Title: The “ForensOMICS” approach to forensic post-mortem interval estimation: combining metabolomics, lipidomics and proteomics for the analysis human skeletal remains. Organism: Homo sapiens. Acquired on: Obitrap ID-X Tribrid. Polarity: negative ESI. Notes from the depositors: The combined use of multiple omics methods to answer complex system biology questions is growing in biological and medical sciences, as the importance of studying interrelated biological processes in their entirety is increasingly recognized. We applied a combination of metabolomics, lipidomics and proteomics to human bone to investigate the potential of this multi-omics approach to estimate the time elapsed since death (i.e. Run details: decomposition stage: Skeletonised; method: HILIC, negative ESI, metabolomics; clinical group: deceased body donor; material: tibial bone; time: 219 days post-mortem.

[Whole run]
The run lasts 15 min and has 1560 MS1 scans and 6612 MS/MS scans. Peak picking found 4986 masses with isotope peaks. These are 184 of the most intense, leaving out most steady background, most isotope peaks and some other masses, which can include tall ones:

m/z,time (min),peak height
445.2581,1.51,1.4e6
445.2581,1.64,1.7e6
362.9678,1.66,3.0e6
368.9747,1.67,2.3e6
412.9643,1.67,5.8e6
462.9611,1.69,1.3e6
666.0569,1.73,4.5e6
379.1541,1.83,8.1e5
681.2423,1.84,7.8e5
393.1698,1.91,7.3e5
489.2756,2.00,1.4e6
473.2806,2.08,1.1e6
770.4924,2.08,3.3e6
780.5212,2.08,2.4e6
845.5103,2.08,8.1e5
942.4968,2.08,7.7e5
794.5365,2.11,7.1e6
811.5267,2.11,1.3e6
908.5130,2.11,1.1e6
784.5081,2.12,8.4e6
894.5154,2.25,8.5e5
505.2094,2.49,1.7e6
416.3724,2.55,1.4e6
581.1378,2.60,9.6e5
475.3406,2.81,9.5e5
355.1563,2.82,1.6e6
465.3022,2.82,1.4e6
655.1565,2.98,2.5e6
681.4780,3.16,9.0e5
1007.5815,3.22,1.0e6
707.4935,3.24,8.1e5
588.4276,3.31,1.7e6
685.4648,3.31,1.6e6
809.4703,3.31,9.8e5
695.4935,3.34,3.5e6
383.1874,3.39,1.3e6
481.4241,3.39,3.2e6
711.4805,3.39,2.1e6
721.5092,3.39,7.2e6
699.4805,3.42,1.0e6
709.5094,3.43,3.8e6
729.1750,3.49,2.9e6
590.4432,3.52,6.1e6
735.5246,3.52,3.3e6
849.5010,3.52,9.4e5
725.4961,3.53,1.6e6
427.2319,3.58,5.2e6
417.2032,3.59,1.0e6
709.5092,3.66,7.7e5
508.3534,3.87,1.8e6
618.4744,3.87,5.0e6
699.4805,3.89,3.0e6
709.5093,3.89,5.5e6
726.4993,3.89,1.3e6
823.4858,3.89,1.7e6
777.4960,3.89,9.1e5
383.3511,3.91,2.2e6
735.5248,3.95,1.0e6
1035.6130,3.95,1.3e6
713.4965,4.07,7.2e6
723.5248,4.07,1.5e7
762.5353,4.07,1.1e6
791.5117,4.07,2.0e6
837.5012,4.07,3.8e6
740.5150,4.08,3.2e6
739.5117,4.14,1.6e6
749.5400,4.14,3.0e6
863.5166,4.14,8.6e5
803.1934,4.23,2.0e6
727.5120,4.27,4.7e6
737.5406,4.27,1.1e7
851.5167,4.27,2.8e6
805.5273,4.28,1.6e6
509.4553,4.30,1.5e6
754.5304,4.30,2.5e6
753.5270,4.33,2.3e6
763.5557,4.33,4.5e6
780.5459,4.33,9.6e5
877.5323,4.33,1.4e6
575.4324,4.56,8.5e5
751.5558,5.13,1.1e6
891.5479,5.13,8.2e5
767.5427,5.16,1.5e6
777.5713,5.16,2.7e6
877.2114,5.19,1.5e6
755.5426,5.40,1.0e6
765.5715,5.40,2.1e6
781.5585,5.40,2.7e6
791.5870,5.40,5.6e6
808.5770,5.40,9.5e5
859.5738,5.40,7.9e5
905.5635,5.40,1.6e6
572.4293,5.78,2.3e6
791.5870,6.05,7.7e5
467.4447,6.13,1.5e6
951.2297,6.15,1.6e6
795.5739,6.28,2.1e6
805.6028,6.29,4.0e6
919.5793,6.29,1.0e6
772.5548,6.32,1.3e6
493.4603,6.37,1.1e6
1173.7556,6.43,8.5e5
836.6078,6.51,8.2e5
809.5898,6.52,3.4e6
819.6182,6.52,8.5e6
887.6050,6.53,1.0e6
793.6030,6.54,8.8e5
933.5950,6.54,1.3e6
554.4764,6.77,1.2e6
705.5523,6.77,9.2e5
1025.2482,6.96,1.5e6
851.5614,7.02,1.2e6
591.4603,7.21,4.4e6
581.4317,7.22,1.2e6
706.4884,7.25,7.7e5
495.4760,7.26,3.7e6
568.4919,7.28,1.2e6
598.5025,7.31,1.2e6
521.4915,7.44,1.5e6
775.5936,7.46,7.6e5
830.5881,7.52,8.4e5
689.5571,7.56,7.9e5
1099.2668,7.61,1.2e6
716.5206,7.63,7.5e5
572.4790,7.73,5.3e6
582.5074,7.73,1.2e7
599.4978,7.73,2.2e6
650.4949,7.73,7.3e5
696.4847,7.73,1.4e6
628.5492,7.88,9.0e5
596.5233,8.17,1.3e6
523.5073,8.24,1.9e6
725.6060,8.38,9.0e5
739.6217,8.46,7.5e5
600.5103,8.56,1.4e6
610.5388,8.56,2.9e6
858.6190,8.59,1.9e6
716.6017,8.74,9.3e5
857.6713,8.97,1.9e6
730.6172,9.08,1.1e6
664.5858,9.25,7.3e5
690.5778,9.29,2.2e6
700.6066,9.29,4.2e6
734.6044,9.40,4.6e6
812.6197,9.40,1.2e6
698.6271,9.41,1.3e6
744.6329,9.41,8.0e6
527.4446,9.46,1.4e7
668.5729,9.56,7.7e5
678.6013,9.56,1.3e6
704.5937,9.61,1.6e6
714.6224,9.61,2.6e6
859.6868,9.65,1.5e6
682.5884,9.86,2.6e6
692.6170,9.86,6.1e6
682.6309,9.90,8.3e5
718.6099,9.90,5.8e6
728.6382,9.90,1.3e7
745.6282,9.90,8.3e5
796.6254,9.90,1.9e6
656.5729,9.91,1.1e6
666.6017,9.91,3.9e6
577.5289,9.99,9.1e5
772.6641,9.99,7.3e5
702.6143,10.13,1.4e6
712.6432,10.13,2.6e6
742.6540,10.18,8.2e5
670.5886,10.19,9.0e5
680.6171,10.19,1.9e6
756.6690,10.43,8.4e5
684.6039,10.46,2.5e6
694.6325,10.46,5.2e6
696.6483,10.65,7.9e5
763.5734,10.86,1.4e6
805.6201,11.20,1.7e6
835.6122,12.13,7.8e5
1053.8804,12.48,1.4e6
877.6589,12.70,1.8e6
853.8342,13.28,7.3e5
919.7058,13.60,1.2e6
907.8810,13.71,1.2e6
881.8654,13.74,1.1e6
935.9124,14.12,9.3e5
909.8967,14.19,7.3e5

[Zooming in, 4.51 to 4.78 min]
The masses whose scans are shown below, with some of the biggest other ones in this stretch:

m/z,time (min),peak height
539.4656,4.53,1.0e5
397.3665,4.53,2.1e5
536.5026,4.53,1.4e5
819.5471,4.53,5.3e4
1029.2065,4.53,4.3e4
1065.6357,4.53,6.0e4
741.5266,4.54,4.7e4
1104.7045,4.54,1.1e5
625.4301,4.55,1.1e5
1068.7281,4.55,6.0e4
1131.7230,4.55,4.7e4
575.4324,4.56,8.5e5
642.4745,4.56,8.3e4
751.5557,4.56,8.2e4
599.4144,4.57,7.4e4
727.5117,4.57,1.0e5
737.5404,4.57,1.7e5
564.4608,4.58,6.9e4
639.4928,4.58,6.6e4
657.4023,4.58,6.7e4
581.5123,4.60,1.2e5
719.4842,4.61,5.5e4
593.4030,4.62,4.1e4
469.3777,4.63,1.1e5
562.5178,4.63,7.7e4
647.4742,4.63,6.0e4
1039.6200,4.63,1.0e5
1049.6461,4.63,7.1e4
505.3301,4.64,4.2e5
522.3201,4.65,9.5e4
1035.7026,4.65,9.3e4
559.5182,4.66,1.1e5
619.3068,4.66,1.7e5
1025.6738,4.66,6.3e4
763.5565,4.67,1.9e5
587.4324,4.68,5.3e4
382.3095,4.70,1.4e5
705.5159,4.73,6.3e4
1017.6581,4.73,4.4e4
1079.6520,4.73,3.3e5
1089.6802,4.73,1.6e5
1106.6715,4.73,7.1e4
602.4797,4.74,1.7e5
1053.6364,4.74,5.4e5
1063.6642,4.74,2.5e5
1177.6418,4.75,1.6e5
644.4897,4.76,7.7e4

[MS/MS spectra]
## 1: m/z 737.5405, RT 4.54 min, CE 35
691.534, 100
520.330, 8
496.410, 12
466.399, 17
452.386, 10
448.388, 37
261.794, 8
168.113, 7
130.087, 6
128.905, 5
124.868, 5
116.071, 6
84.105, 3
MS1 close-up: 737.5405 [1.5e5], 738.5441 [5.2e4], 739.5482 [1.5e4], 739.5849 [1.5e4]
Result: Tentative composition C40H73N4O8-.
Annotated peaks: 691.534 C39H71N4O6- (CH2O2 lost); 520.330 C29H46NO7-; 466.399 C27H52N3O3-; 448.388 C27H50N3O2-; 168.113 C8H14N3O-; 130.087 C6H12NO2-; 116.071 C5H10NO2-

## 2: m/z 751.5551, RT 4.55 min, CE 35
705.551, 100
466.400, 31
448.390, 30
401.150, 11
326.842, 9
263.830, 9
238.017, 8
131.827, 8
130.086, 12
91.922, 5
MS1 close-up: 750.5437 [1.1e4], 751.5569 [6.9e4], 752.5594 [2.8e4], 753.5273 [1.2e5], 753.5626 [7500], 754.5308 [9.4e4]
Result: Tentative composition C41H75N4O8-.
Annotated peaks: 705.551 C40H73N4O6- (CH2O2 lost); 448.390 C27H50N3O2-; 130.086 C6H12NO2-

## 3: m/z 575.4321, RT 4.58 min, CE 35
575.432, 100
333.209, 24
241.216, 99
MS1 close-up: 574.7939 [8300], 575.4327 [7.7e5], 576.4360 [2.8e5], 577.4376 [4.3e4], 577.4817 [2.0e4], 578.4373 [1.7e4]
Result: Tentative composition C35H59O6-. A better scan would help confirm this.
Annotated peaks: 575.432 precursor; 333.209 C20H29O4-; 241.216 C15H29O2-

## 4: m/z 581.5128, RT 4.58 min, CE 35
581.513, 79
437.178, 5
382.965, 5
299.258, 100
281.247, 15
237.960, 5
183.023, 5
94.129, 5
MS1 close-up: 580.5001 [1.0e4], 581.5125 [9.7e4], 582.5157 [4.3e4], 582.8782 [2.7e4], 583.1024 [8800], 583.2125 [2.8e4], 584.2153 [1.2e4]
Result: C36H69O5-; most likely C36H70O5 as [M-H]-. No structure assigned.
Candidates for C36H70O5 [M-H]-, with the chance of each: 12-(7-hydroxyoctadecanoyloxy)octadecanoic acid, CCCCCCCCCCCC(O)CCCCCC(=O)OC(CCCCCC)CCCCCCCCCCC(=O)O, p=24%; 12-(12-hydroxyoctadecanoyloxy)octadecanoic acid, CCCCCCC(O)CCCCCCCCCCC(=O)OC(CCCCCC)CCCCCCCCCCC(=O)O, p=23%; 4-(12-hydroxyoctadecanoyloxy)octadecanoic acid, CCCCCCCCCCCCCCC(CCC(=O)O)OC(=O)CCCCCCCCCCC(O)CCCCCC, p=11%; 2-(12-hydroxyoctadecanoyloxy)octadecanoic acid, CCCCCCCCCCCCCCCCC(OC(=O)CCCCCCCCCCC(O)CCCCCC)C(=O)O, p=10%; 2-(18-hydroxyoctadecanoyloxy)octadecanoic acid, CCCCCCCCCCCCCCCCC(OC(=O)CCCCCCCCCCCCCCCCCO)C(=O)O, p=4%; not listed, p=28%
Annotated peaks: 581.513 precursor; 299.258 C18H35O3-; 281.247 C18H33O2-

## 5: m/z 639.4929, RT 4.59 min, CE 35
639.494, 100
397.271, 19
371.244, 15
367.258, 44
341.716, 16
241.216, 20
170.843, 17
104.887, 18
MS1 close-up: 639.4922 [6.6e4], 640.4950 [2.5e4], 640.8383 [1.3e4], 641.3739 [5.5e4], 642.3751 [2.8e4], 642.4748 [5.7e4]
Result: Tentative composition C36H67N2O7-.
Candidates for C36H68N2O7 [M-H]-, with the chance of each: CC(C)CCCCCCCCCCCC(=O)OC(CCCCCCCCCCC(C)C)CC(=O)NCC(=O)NC(CO)C(=O)O, p=39%; NAGlySer 15:0/16:0, CCCCCCCCCCCCCCC(=O)OC(CCCCCCCC)CCCCCCC(=O)NCC(=O)NC(CO)C(=O)O, p=8%; Topostin D (D640), CCCCCCCCCCCCCC(CC(=O)NCC(=O)NC(CO)C(=O)O)OC(=O)CCCCCCCCCCCC(C)C, p=5%; not listed, p=48%
Annotated peaks: 639.494 precursor; 397.271 C21H37N2O5-; 371.244 C20H35O6-; 367.258 C20H35N2O4-; 241.216 C15H29O2-

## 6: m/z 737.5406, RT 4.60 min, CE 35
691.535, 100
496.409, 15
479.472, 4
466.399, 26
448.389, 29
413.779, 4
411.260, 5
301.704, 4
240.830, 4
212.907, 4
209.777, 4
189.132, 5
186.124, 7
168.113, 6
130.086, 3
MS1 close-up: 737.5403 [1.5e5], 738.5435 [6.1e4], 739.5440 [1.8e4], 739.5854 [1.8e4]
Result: Appears at about the same time as scan 2, and the two masses fit one molecule, C39H72N4O6, as [M+CH3COO]- there and [M+HCOO]- here. The ion is then C40H73N4O8-.
Annotated peaks: 691.535 C39H71N4O6- (CH2O2 lost); 496.409 C28H54N3O4-; 479.472 C29H59N4O-; 466.399 C27H52N3O3-; 448.389 C27H50N3O2-; 411.260 C20H35N4O5-; 186.124 C8H16N3O2-; 168.113 C8H14N3O-

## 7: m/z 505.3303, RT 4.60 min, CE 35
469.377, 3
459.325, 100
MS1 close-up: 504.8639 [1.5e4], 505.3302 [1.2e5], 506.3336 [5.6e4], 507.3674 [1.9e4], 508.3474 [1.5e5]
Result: The ion is C33H45O4-. A better scan would help confirm this.
Annotated peaks: 459.325 C32H43O2- (CH2O2 lost)

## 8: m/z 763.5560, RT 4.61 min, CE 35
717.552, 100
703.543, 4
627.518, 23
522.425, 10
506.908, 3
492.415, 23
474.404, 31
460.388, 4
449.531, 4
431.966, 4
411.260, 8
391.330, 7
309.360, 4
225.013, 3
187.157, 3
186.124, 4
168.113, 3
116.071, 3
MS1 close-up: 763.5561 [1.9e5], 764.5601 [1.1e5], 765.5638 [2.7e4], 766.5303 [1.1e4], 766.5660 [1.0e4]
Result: Tentative composition C40H80N2O9P-. A better scan would help confirm this.
Annotated peaks: 717.552 C39H78N2O7P- (CH2O2 lost); 522.425 C28H61NO5P-; 492.415 C27H59NO4P-; 474.404 C27H57NO3P-; 460.388 C26H55NO3P-

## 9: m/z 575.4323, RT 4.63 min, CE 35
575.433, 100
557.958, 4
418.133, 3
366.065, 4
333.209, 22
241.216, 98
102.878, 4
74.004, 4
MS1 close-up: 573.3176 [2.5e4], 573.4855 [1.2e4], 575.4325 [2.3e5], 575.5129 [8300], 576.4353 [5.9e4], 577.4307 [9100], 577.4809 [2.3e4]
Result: Tentative composition C35H59O6-.
Annotated peaks: 575.433 precursor; 241.216 C15H29O2-

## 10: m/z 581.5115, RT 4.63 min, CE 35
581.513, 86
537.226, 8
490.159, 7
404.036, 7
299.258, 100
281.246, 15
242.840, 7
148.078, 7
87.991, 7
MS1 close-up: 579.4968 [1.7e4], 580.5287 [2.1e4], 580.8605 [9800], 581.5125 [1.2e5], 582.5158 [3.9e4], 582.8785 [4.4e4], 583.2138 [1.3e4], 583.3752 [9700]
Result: C36H69O5-; most likely C36H70O5 as [M-H]-. No structure assigned.
Candidates for C36H70O5 [M-H]-, with the chance of each: 12-(7-hydroxyoctadecanoyloxy)octadecanoic acid, CCCCCCCCCCCC(O)CCCCCC(=O)OC(CCCCCC)CCCCCCCCCCC(=O)O, p=36%; 12-(12-hydroxyoctadecanoyloxy)octadecanoic acid, CCCCCCC(O)CCCCCCCCCCC(=O)OC(CCCCCC)CCCCCCCCCCC(=O)O, p=19%; 4-(12-hydroxyoctadecanoyloxy)octadecanoic acid, CCCCCCCCCCCCCCC(CCC(=O)O)OC(=O)CCCCCCCCCCC(O)CCCCCC, p=6%; 2-(12-hydroxyoctadecanoyloxy)octadecanoic acid, CCCCCCCCCCCCCCCCC(OC(=O)CCCCCCCCCCC(O)CCCCCC)C(=O)O, p=5%; not listed, p=34%
Annotated peaks: 581.513 precursor; 299.258 C18H35O3-; 281.246 C18H33O2-

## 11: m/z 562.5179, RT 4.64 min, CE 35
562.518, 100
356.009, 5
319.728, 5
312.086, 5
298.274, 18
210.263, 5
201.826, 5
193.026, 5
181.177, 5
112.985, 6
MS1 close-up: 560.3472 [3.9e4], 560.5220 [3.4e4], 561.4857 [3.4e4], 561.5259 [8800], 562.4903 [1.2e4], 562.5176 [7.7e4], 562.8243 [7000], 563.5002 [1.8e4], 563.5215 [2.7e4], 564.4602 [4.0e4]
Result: Tentative composition C36H68NO3-. A better scan would help confirm this.

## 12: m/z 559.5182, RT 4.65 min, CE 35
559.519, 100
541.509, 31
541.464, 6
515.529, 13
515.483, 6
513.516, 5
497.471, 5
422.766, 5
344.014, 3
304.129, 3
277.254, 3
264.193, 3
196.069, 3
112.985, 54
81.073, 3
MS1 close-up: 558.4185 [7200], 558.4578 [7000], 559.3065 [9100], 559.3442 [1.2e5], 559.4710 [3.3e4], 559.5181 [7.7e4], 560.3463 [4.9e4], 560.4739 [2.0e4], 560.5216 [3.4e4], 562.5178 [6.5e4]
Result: Reads as inorganic or metal-containing ion. The spectrum may be mixed.

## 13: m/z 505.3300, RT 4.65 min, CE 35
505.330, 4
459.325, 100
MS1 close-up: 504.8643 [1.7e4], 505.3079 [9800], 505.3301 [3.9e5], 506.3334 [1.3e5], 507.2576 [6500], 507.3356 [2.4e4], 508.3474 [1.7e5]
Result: Tentative composition C33H45O4-.
Annotated peaks: 505.330 precursor; 459.325 C32H43O2- (CH2O2 lost)

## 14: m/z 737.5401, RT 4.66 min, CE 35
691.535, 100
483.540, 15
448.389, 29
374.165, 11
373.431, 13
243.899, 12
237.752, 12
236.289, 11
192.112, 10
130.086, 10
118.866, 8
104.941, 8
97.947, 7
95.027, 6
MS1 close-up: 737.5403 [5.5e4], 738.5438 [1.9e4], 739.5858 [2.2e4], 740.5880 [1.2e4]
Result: Comes out with scan 2, and the two masses fit one molecule, C39H72N4O6, as [M+CH3COO]- there and [M+HCOO]- here. The ion is then C40H73N4O8-.
Annotated peaks: 691.535 C39H71N4O6- (CH2O2 lost); 483.540 C30H67N4-; 448.389 C27H50N3O2-; 192.112 C10H14N3O-; 130.086 C6H12NO2-

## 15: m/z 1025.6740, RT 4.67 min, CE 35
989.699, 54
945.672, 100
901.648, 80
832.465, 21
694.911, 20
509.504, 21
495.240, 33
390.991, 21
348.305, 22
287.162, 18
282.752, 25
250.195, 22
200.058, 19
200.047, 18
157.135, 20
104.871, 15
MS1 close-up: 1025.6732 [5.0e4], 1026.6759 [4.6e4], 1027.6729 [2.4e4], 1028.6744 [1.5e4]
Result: Neutral losses: HCl to 989.699.

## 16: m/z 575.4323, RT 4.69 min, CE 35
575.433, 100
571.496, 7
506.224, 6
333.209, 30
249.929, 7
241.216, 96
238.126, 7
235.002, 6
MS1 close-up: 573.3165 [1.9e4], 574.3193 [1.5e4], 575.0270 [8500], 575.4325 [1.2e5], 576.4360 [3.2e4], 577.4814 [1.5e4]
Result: Tentative composition C35H59O6-.
Annotated peaks: 575.433 precursor; 333.209 C20H29O4-; 241.216 C15H29O2-

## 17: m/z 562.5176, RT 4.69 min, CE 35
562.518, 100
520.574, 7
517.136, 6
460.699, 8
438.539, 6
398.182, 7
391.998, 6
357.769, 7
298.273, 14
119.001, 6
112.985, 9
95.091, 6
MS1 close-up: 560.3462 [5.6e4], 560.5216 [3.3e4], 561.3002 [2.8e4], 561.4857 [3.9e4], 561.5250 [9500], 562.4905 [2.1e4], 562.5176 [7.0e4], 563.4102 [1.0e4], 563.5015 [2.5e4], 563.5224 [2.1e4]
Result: Tentative composition C36H68NO3-. A better scan would help confirm this.

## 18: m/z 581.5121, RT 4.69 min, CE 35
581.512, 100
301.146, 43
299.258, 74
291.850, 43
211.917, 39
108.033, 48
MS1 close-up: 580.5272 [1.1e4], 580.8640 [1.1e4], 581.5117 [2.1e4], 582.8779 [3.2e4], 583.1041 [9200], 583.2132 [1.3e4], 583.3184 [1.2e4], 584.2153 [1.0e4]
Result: The ion is C36H69O5-. A better scan would help confirm this.

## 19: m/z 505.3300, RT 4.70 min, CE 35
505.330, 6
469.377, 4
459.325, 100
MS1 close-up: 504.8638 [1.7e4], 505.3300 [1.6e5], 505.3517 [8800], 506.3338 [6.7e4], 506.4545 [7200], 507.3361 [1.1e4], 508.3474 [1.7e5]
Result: The ion is C33H45O4-. A better scan would help confirm this.
Annotated peaks: 505.330 precursor; 459.325 C32H43O2- (CH2O2 lost)

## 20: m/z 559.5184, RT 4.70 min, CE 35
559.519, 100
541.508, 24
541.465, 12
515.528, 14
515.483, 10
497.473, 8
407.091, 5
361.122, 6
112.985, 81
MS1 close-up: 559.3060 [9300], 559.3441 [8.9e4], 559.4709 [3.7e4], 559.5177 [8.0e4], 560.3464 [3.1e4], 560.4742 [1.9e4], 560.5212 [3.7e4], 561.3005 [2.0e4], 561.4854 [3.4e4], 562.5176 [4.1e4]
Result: Reads as inorganic or metal-containing ion. The spectrum may be mixed.

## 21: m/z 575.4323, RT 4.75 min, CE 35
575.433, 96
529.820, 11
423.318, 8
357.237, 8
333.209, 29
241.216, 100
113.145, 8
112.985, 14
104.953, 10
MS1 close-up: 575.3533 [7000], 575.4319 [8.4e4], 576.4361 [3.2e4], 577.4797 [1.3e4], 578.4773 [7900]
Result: Tentative composition C35H59O6-. A better scan would help confirm this.
Annotated peaks: 575.433 precursor; 333.209 C20H29O4-; 241.216 C15H29O2-

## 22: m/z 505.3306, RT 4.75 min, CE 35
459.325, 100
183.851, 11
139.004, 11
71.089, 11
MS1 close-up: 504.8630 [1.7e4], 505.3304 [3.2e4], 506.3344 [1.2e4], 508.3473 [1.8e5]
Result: The ion is C33H45O4-. A better scan would help confirm this.
Annotated peaks: 459.325 C32H43O2- (CH2O2 lost)

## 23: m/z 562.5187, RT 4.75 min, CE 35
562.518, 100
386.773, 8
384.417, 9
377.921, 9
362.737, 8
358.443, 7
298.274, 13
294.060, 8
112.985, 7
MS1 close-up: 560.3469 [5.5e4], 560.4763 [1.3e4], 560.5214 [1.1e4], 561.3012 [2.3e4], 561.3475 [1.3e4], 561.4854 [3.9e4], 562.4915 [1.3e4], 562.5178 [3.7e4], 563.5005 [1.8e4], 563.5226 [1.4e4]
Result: Tentative composition C36H68NO3-. A better scan would help confirm this.

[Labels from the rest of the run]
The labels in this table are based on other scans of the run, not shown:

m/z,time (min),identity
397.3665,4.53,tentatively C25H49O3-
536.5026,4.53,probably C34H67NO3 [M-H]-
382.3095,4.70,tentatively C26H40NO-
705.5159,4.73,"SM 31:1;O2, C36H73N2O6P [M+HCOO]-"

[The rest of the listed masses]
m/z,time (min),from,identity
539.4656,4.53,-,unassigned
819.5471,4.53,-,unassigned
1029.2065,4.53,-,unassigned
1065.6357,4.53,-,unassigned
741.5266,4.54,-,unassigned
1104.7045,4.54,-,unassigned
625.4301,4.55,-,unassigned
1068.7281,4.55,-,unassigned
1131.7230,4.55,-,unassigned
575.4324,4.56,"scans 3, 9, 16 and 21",tentatively C35H59O6-
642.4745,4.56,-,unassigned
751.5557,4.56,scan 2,"tentatively C41H75N4O8-, which with 737.5404 and 727.5117 fits [M+CH3COO]- of C39H72N4O6"
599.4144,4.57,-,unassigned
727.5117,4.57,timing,probably [M+Cl]- of the molecule that gives 751.5557 (tentatively C39H72N4O6)
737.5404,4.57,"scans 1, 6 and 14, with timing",probably [M+HCOO]- of the molecule that gives 751.5557 (tentatively C39H72N4O6)
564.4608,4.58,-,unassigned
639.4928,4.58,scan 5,tentatively C36H67N2O7-
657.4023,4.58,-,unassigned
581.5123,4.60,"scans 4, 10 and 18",probably C36H70O5 [M-H]-
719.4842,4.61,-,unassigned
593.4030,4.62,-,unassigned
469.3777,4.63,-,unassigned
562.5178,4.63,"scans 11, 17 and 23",tentatively C36H68NO3-
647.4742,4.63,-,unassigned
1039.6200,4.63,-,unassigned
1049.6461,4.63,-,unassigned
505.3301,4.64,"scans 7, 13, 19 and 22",probably C33H45O4-
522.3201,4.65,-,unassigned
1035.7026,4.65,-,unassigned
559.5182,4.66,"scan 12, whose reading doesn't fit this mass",unassigned
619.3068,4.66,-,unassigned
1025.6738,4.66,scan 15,unassigned
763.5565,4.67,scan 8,tentatively C40H80N2O9P-
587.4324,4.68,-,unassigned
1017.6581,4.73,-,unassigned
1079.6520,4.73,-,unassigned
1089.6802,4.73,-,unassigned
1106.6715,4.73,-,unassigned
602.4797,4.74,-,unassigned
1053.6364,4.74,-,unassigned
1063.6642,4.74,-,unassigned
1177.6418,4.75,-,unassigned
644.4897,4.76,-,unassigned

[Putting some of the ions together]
- At 4.56 min, 3 masses probably come from one molecule, C39H72N4O6: 751.5557 [M+CH3COO]-, 737.5404 [M+HCOO]- and 727.5117 [M+Cl]-.